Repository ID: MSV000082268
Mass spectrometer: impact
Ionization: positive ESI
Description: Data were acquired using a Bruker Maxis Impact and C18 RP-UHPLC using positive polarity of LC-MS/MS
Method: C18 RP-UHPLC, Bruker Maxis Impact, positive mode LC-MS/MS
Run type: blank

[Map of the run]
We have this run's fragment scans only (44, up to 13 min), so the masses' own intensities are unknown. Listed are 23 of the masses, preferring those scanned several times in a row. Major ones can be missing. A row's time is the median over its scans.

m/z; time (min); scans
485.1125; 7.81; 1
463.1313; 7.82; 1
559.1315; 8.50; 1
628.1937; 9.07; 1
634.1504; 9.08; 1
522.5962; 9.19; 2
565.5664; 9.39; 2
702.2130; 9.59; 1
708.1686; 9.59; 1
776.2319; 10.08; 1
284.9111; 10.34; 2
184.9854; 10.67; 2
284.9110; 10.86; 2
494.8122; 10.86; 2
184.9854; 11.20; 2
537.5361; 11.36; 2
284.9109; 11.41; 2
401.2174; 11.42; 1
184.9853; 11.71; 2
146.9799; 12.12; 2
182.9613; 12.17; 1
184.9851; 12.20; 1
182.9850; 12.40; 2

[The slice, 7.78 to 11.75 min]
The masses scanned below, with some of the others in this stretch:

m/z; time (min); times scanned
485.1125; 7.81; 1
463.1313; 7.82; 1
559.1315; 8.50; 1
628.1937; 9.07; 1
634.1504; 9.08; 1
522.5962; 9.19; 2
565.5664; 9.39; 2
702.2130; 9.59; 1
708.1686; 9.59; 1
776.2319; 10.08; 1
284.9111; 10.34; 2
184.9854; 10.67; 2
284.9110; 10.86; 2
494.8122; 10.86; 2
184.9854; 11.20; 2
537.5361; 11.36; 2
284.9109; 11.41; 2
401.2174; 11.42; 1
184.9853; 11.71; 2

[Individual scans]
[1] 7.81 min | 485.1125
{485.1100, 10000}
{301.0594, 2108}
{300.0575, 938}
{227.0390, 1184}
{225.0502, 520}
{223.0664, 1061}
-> Likely siloxane background ion. This scan alone may not settle the call.

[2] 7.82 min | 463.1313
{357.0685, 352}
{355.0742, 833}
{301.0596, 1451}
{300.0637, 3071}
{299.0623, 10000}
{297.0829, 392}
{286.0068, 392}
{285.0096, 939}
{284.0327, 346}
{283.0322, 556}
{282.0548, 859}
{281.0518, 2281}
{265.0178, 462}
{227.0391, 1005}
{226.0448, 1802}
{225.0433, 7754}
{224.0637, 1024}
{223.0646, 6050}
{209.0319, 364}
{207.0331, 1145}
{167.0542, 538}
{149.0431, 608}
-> No confident formula. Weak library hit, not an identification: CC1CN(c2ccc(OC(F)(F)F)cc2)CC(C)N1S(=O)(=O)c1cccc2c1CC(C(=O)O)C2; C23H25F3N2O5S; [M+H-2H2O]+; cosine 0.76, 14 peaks.

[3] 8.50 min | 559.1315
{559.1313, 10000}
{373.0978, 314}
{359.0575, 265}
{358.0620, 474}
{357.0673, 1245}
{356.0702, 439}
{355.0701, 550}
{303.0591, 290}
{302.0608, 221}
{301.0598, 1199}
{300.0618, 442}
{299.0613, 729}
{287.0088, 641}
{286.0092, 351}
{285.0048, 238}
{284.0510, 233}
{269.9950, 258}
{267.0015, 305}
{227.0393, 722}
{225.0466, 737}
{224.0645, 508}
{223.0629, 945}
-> Likely siloxane background ion. This scan alone may not settle the call.

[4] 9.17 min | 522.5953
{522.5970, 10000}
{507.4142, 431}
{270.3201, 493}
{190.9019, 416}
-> Best ion formula, uncertain: C36H76N+.

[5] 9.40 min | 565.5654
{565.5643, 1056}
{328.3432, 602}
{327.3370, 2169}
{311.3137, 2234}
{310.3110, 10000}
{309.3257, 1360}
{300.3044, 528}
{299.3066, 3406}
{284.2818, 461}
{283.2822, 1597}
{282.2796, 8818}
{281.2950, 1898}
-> Likely N-[2-(hexadecanoylamino)ethyl]octadecanamide, CCCCCCCCCCCCCCCCCC(=O)NCCNC(=O)CCCCCCCCCCCCCCC or a close isomer (C36H72N2O2, [M+H]+). Likely class: Fatty Acyls.
Fragment ions:
281.2950 C18H37N2+
282.2796 C18H36NO+
299.3066 C18H39N2O+
309.3257 C20H41N2+
310.3110 C20H40NO+
327.3370 C20H43N2O+
565.5643 C36H73N2O2+ precursor

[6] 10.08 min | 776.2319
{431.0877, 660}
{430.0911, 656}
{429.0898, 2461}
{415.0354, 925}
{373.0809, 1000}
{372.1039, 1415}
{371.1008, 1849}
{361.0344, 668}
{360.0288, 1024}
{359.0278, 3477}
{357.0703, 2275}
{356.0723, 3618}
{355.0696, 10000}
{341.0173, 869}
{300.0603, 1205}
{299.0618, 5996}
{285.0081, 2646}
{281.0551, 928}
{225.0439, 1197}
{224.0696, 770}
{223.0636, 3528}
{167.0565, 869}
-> Likely siloxane background ion.

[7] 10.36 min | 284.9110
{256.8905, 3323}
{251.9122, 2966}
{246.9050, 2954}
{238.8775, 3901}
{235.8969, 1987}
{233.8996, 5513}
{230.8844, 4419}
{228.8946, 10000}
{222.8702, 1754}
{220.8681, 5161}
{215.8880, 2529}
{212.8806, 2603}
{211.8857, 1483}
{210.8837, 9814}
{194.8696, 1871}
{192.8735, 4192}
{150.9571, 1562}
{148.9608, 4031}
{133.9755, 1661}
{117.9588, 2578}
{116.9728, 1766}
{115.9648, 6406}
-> Likely inorganic or metal-containing ion.

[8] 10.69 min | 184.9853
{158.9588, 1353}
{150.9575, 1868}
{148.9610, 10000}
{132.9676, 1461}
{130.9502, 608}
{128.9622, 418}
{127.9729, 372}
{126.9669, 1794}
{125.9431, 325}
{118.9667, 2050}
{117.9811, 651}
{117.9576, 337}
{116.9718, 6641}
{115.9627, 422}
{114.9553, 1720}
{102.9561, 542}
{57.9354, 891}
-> Likely inorganic or metal-containing ion.

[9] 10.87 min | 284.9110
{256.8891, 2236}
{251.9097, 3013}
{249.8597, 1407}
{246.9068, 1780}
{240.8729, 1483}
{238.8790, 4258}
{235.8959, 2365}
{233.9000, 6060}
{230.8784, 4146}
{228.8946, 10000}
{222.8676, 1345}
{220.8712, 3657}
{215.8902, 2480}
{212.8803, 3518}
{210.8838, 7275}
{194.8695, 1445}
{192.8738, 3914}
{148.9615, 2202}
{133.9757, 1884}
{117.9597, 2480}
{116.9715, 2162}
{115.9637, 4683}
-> Likely inorganic or metal-containing ion.

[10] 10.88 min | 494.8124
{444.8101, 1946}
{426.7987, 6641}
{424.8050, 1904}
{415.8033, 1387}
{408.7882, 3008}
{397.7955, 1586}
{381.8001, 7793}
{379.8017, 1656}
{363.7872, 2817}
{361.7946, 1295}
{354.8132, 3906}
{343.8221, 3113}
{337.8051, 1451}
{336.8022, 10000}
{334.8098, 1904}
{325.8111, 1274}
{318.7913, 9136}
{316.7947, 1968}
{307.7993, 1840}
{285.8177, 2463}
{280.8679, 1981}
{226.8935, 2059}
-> Likely inorganic or metal-containing ion.

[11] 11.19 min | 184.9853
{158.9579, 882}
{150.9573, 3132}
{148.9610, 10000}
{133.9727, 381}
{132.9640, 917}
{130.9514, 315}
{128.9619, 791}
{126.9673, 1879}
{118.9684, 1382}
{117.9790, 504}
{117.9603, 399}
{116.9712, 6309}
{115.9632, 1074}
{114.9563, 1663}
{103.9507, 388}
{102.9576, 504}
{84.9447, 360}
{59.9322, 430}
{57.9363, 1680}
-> Likely inorganic or metal-containing ion.

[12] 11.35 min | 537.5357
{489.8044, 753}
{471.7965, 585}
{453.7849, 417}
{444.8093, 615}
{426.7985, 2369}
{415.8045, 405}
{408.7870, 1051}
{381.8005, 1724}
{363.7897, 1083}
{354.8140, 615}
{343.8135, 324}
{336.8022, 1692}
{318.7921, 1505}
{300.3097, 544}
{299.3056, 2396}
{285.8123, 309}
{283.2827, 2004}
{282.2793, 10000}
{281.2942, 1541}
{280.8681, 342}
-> [M+H]+ of C34H68N2O2; a weak lead is N-[2-(hexadecanoylamino)ethyl]hexadecanamide, CCCCCCCCCCCCCCCC(=O)NCCNC(=O)CCCCCCCCCCCCCCC or something close to it. Likely class: Fatty Acyls.
Fragment ions:
281.2942 C18H37N2+
282.2793 C18H36NO+
299.3056 C18H39N2O+

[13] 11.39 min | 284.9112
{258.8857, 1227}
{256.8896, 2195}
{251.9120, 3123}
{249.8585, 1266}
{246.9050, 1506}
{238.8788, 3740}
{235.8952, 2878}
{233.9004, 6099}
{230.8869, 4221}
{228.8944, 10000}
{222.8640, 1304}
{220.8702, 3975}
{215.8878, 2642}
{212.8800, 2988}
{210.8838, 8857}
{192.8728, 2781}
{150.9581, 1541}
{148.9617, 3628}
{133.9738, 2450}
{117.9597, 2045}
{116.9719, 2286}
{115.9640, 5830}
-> Likely inorganic or metal-containing ion.

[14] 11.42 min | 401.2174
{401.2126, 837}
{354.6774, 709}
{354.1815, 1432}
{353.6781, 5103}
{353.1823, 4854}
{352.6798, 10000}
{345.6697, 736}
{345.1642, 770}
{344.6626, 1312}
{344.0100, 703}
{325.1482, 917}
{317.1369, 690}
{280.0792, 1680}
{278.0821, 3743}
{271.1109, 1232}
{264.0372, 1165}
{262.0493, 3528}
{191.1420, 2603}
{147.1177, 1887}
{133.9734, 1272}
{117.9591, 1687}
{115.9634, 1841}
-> Likely metal adduct ion.

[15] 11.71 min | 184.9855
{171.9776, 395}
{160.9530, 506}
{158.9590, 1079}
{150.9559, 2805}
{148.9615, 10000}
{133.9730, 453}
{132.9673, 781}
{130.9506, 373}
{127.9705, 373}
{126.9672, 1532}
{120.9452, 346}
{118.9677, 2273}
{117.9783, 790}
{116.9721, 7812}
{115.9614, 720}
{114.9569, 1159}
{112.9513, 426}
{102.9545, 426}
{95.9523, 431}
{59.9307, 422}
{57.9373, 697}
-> Likely inorganic or metal-containing ion.

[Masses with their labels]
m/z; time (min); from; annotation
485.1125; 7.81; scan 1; probably a siloxane background ion
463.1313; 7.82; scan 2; not assigned
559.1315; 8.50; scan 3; probably a siloxane background ion
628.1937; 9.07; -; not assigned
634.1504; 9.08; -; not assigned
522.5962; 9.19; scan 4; tentatively C36H76N+
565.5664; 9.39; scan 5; likely N-[2-(hexadecanoylamino)ethyl]octadecanamide or an isomer, C36H72N2O2 [M+H]+, usually a lab contaminant
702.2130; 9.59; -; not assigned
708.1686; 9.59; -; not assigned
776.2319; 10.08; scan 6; probably a siloxane background ion
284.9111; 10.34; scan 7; probably an inorganic or metal-containing ion
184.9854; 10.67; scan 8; probably an inorganic or metal-containing ion
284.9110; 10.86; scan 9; probably an inorganic or metal-containing ion
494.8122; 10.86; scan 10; probably an inorganic or metal-containing ion
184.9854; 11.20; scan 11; probably an inorganic or metal-containing ion
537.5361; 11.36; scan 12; tentatively N-[2-(hexadecanoylamino)ethyl]hexadecanamide or an isomer, C34H68N2O2 [M+H]+, usually a lab contaminant
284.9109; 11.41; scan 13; probably an inorganic or metal-containing ion
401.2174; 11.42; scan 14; probably a metal adduct ion
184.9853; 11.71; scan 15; probably an inorganic or metal-containing ion